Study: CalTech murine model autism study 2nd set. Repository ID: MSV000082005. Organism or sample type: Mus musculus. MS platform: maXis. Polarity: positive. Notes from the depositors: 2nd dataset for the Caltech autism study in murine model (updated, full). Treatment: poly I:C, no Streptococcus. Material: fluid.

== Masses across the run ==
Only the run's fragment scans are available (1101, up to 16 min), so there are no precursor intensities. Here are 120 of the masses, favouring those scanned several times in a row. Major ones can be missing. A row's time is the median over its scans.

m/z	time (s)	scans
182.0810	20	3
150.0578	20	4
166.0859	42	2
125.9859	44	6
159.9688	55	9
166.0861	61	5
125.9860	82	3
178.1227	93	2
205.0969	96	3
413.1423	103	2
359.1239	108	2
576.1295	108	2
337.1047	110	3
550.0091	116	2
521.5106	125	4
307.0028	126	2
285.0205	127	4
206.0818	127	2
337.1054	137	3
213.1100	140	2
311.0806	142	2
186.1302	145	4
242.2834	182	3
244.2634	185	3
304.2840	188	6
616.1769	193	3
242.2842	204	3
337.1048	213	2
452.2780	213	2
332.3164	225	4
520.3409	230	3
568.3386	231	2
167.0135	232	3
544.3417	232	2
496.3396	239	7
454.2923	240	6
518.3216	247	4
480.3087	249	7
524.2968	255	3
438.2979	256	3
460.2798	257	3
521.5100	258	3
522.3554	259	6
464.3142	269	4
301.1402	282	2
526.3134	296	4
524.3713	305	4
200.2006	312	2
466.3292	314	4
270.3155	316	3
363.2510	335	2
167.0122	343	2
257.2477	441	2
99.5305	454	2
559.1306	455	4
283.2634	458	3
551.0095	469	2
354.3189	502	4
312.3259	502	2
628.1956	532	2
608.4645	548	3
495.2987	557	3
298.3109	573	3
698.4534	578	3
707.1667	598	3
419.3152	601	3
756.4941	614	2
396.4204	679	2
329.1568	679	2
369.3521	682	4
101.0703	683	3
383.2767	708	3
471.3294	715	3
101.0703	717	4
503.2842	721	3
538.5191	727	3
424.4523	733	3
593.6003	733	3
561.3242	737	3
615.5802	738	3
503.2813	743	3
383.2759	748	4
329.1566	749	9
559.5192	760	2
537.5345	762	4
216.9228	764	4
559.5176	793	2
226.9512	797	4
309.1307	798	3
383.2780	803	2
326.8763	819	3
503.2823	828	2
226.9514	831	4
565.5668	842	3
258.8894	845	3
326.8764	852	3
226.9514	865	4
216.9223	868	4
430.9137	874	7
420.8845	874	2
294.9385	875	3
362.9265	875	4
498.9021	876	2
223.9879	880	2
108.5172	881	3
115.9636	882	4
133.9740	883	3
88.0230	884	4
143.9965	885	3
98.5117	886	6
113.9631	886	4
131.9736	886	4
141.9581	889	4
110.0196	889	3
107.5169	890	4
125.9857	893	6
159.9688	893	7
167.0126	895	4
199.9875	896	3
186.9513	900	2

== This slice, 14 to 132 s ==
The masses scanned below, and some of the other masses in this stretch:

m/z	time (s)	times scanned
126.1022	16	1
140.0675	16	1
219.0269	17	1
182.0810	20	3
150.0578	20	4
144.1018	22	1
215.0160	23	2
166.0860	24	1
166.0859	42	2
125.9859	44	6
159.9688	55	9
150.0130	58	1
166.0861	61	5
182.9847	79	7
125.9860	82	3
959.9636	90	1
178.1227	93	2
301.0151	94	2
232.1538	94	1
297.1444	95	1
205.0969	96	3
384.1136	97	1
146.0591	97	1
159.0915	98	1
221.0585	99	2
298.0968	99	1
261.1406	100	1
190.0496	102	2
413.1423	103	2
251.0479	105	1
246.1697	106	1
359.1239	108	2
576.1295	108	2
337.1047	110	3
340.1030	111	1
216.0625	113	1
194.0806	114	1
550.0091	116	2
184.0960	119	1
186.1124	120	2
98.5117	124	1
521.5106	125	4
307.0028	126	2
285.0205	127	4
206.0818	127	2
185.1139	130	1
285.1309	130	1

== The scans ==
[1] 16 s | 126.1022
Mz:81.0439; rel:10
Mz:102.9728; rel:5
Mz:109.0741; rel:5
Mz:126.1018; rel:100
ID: Likely formula C6H11N3 ([M+H]+, ion C6H12N3+).
Candidates for C6H11N3 [M+H]+, with the chance of each:
0.12 3-(1H-imidazol-5-yl)propan-1-amine, NCCCc1cnc[nH]1
0.07 alpha-Methylhistamine, CC(N)Cc1cnc[nH]1
0.04 N,N-dimethyl-1,4-dihydropyrimidin-4-amine, CN(C)C1C=CNC=N1
0.77 none of these
Peak formulas, by exact mass:
126.1018 = C6H12N3+ (precursor)
81.0439 = C4H5N2+ (loss of C2H7N)

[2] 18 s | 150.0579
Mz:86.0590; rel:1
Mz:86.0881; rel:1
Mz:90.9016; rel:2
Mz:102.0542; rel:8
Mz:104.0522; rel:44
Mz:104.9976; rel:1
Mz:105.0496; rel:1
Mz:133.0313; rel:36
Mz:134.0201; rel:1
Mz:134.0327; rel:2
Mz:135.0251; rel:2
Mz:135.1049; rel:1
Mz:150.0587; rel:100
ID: C5H11NO2S, seen as [M+H]+; assigned to Methionine, CSCCC(N)C(=O)O. Class: Carboxylic acids and derivatives.
Candidates for C5H11NO2S [M+H]+, with the chance of each:
0.91 Methionine, CSCCC(N)C(=O)O
0.09 none of these
Peak formulas, by exact mass:
150.0587 = C5H12NO2S+ (precursor)
133.0313 = C5H9O2S+ (loss of NH3)
104.0522 = C4H10NS+ (loss of CH2O2)
102.0542 = C4H8NO2+ (loss of CH4S)

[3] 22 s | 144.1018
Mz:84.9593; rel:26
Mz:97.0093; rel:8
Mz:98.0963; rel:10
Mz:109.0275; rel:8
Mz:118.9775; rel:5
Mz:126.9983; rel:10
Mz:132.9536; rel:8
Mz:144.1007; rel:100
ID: Mass differences fit CH2O2 to 98.0963.

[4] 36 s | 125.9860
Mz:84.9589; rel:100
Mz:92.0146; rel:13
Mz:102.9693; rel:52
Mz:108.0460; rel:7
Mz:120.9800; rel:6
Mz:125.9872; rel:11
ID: Reads as calcium adduct ion (CaC3H4NO2+).

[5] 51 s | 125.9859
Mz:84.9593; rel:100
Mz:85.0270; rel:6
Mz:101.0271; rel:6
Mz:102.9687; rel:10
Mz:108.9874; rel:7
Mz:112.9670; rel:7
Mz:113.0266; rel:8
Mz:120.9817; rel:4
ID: Reads as calcium adduct ion (CaC3H4NO2+). A better scan would help confirm this.

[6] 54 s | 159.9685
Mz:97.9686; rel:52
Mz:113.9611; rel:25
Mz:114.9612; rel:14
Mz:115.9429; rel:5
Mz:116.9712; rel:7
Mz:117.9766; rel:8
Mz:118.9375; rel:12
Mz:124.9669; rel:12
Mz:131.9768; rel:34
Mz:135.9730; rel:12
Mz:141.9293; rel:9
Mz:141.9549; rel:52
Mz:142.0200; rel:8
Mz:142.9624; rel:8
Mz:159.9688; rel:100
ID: Likely inorganic or metal-containing ion.

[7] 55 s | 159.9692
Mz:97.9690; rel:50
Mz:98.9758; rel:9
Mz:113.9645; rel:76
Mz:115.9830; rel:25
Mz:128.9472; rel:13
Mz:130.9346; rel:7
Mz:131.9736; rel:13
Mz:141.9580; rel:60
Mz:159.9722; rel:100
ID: Likely inorganic or metal-containing ion.

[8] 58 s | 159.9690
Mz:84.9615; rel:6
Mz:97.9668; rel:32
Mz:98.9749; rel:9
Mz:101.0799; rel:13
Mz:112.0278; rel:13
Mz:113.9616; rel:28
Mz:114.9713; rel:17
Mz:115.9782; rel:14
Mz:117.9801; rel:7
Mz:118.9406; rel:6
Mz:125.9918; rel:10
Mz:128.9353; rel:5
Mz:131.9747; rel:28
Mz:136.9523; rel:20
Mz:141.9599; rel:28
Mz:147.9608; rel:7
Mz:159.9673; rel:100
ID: Likely inorganic or metal-containing ion.

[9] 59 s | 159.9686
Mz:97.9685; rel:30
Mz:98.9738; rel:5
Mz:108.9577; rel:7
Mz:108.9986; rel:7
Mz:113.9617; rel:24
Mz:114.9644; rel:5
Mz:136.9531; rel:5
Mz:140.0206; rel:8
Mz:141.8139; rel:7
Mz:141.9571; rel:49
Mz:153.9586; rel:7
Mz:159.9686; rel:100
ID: Likely inorganic or metal-containing ion. A better scan would help confirm this.

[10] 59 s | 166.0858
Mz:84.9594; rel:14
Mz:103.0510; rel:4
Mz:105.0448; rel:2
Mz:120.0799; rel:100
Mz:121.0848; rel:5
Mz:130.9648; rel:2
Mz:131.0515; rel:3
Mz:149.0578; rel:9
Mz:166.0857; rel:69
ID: Likely Phenylalanine, NC(Cc1ccccc1)C(=O)O (C9H11NO2, [M+H]+). Class: Carboxylic acids and derivatives. A better scan would help confirm this.
Candidates for C9H11NO2 [M+H]+, with the chance of each:
0.86 Phenylalanine, NC(Cc1ccccc1)C(=O)O
0.14 none of these
Peak formulas, by exact mass:
166.0857 = C9H12NO2+ (precursor)
120.0799 = C8H10N+ phenylalanine immonium

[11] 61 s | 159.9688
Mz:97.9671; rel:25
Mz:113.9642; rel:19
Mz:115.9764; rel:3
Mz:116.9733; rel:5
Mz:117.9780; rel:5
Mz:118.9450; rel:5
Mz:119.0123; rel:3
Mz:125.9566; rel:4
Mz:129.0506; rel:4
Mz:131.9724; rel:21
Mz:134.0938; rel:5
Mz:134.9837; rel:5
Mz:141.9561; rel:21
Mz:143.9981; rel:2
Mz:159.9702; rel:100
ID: Likely inorganic or metal-containing ion.

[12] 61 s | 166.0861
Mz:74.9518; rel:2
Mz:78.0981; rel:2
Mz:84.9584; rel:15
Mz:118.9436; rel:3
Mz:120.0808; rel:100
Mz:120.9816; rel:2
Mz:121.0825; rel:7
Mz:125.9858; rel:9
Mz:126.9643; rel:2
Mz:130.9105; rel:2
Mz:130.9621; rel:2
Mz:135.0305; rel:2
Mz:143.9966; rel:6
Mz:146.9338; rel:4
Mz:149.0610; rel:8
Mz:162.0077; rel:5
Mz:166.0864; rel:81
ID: Likely formula C9H11NO2 ([M+H]+, ion C9H12NO2+). A better scan would help confirm this.
Candidates, with the chance of each:
0.11 Cinnamic acid, O=C(O)C=Cc1ccccc1 as [M+NH4]+
0.08 Phenylalanine, NC(Cc1ccccc1)C(=O)O as [M+H]+
0.81 none of these
Peak formulas, by exact mass:
166.0864 = C9H12NO2+ (precursor)
149.0610 = C9H9O2+ (loss of NH3)
120.0808 = C8H10N+ (loss of CH2O2)

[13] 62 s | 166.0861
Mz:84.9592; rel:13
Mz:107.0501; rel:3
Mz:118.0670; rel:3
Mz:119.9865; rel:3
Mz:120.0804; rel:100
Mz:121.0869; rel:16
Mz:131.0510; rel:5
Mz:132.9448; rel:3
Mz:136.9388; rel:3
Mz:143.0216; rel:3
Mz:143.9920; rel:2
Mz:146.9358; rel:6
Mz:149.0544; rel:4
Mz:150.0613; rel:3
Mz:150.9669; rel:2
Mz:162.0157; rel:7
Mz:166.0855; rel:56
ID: Likely Phenylalanine, NC(Cc1ccccc1)C(=O)O (C9H11NO2, [M+H]+). Class: Carboxylic acids and derivatives. A better scan would help confirm this.
Candidates for C9H11NO2 [M+H]+, with the chance of each:
0.82 Phenylalanine, NC(Cc1ccccc1)C(=O)O
0.18 none of these
Peak formulas, by exact mass:
166.0855 = C9H12NO2+ (precursor)
120.0804 = C8H10N+ phenylalanine immonium

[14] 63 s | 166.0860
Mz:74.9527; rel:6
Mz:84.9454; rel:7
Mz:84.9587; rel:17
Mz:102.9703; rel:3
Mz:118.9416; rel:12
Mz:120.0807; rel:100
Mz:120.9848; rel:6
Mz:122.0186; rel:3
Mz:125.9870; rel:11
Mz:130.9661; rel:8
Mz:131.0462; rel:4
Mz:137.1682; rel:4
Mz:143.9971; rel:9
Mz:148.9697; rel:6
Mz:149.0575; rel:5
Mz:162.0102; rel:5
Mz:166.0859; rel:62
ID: Likely formula C9H11NO2 ([M+H]+, ion C9H12NO2+).
Candidates, with the chance of each:
0.12 Cinnamic acid, O=C(O)C=Cc1ccccc1 as [M+NH4]+
0.09 Phenylalanine, NC(Cc1ccccc1)C(=O)O as [M+H]+
0.79 none of these
Peak formulas, by exact mass:
166.0859 = C9H12NO2+ (precursor)
120.0807 = C8H10N+ (loss of CH2O2)

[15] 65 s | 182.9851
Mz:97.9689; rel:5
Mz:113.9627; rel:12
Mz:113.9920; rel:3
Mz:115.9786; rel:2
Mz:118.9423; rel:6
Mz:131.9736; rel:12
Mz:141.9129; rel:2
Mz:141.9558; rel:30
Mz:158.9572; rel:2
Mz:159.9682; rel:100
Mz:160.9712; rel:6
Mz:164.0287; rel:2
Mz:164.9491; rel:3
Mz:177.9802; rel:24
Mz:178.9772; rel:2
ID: Likely inorganic or metal-containing ion.

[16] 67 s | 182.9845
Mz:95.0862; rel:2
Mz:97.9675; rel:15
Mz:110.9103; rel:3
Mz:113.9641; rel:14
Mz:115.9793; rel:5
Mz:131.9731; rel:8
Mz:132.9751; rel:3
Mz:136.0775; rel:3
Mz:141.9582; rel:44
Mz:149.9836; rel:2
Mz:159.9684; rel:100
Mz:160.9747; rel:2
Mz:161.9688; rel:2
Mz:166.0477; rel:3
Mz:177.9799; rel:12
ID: Likely inorganic or metal-containing ion.

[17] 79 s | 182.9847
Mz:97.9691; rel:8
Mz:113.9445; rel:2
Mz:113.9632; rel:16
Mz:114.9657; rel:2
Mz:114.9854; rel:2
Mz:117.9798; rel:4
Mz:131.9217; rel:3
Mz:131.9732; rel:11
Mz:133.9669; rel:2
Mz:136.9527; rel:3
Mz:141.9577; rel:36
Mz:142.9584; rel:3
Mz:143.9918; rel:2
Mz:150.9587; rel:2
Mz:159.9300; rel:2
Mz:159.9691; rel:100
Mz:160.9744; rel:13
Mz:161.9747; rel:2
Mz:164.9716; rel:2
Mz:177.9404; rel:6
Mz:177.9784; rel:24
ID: Likely inorganic or metal-containing ion.

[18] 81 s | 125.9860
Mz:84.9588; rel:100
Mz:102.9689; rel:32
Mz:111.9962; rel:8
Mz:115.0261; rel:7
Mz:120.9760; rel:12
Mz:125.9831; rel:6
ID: Reads as calcium adduct ion (CaC3H4NO2+). A better scan would help confirm this.

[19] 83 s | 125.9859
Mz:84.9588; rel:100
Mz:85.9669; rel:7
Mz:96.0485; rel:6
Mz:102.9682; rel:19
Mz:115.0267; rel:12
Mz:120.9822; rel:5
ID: Reads as calcium adduct ion (CaC3H4NO2+).

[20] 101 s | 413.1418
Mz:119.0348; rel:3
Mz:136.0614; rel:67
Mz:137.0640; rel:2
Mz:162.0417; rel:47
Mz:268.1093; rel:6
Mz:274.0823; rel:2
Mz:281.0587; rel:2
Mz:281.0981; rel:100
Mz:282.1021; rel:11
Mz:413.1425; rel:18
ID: C15H20N6O8, [M+H]+: N6-Threonylcarbamoyladenosine or an isomer (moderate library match). CC(O)C(NC(=O)Nc1ncnc2c1ncn2C1OC(CO)C(O)C1O)C(=O)O. (Nucleosides, nucleotides, and analogues > Purine nucleosides).
Peak formulas, by exact mass:
413.1425 = C15H21N6O8+ (precursor)
162.0417 = C6H4N5O+

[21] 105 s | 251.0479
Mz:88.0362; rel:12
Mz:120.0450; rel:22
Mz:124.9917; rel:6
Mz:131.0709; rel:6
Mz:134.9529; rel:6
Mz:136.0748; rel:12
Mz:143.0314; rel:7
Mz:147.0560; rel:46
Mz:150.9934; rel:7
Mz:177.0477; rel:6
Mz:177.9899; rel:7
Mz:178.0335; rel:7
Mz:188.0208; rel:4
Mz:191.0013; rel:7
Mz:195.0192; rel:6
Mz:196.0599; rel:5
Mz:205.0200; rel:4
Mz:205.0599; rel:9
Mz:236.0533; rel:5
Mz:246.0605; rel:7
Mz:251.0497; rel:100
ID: Mass differences fit C2H2O3 to 177.0477. Formula candidates: C11H11N2O3S+ 0.14.

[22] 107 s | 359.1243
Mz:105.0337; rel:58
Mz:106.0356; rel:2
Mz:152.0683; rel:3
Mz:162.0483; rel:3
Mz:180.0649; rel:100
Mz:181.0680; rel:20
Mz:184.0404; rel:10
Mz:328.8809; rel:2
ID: The ion is C18H19N2O6+.
Peak formulas, by exact mass:
184.0404 = C11H6NO2+
180.0649 = C9H10NO3+
105.0337 = C7H5O+

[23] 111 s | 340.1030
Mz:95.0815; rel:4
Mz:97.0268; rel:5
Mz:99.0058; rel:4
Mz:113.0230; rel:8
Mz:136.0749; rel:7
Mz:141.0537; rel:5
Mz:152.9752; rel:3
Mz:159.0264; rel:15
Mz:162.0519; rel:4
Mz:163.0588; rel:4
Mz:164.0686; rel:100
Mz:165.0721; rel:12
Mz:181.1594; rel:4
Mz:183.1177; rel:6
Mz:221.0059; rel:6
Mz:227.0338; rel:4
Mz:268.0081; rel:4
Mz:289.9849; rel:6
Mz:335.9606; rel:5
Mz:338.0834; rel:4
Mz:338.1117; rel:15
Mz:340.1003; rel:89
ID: Tentative composition C15H18NO8+.
Peak formulas, by exact mass:
340.1003 = C15H18NO8+ (precursor)
268.0081 = C10H6NO8+ (loss of C5H12)
227.0338 = C13H7O4+
141.0537 = C7H9O3+
136.0749 = C8H10NO+
113.0230 = C5H5O3+

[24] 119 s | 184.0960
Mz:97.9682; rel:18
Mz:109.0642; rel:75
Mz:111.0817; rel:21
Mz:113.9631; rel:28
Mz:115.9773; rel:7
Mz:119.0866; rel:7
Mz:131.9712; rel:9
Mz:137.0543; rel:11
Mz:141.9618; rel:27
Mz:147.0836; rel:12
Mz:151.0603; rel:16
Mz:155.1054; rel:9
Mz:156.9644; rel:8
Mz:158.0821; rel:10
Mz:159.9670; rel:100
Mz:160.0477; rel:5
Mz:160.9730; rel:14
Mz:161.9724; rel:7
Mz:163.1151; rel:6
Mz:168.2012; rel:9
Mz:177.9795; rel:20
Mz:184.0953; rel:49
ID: The ion is C9H14NO3+. A better scan would help confirm this. Some main peaks are unassigned, so the spectrum may be mixed.

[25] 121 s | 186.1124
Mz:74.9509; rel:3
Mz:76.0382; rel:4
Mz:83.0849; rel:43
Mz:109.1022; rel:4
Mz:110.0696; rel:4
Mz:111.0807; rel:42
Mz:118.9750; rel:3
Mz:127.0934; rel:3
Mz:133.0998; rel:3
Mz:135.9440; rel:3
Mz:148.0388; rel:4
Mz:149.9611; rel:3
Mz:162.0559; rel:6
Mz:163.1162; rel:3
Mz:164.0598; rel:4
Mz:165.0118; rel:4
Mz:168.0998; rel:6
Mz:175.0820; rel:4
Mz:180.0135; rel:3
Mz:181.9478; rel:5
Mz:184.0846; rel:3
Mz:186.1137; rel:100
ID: The ion is C9H16NO3+. Class: Carboxylic acids and derivatives.
Peak formulas, by exact mass:
186.1137 = C9H16NO3+ (precursor)
111.0807 = C7H11O+ (loss of C2H5NO2)
109.1022 = C8H13+ (loss of CH3NO3)
83.0849 = C6H11+
76.0382 = C2H6NO2+

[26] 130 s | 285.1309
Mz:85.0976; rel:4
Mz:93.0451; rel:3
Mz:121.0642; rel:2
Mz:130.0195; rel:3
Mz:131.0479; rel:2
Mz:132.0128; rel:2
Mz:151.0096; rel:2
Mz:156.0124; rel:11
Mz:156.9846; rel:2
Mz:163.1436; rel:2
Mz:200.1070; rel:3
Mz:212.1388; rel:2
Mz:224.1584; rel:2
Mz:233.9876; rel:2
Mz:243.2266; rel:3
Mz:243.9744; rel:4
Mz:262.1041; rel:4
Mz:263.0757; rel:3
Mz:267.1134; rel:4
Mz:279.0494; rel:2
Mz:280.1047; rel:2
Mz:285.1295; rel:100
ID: Tentative composition C12H22NaO6+. This ion alone may not settle the call.

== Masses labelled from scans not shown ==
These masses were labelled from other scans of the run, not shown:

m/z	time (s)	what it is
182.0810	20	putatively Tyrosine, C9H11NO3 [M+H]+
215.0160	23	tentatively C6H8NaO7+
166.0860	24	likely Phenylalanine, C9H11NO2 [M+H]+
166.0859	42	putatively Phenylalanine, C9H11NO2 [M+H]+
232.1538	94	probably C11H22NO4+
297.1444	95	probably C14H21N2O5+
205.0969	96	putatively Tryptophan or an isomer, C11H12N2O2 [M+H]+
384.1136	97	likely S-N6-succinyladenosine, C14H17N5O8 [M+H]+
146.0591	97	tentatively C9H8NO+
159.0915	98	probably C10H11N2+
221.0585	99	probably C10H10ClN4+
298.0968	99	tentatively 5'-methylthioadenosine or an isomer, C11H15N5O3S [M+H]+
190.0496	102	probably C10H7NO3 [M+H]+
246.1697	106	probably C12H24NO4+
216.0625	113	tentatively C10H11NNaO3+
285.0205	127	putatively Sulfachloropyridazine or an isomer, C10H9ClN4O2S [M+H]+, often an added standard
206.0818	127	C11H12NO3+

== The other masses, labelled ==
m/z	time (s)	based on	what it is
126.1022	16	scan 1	probably C6H11N3 [M+H]+
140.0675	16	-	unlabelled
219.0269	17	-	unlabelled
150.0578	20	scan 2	Methionine, C5H11NO2S [M+H]+
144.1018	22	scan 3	unlabelled
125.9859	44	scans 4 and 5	probably a calcium adduct ion
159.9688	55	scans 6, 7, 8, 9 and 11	probably an inorganic or metal-containing ion
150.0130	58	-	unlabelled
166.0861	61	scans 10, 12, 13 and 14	likely Phenylalanine, C9H11NO2 [M+H]+
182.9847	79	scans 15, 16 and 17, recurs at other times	probably an inorganic or metal-containing ion (perhaps background, or a peak's tail)
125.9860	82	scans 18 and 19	probably a calcium adduct ion
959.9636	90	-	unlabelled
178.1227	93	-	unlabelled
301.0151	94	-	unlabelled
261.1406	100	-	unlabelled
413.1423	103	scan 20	tentatively N6-Threonylcarbamoyladenosine or an isomer, C15H20N6O8 [M+H]+
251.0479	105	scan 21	unlabelled
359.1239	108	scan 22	C18H19N2O6+
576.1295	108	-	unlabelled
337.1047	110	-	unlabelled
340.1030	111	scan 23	tentatively C15H18NO8+
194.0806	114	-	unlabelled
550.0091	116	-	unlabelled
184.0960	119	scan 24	probably C9H14NO3+ (the spectrum may be mixed)
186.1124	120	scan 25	C9H16NO3+
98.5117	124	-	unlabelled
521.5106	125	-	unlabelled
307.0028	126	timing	probably [M+Na]+ of the molecule that gives 285.0205 (putatively Sulfachloropyridazine or an isomer), often an added standard
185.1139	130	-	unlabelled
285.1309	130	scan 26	tentatively C12H22NaO6+

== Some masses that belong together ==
- At 127 s, 2 masses probably come from one molecule, putatively Sulfachloropyridazine or an isomer (C10H9ClN4O2S), often an added standard: 285.0205 [M+H]+ and 307.0028 [M+Na]+.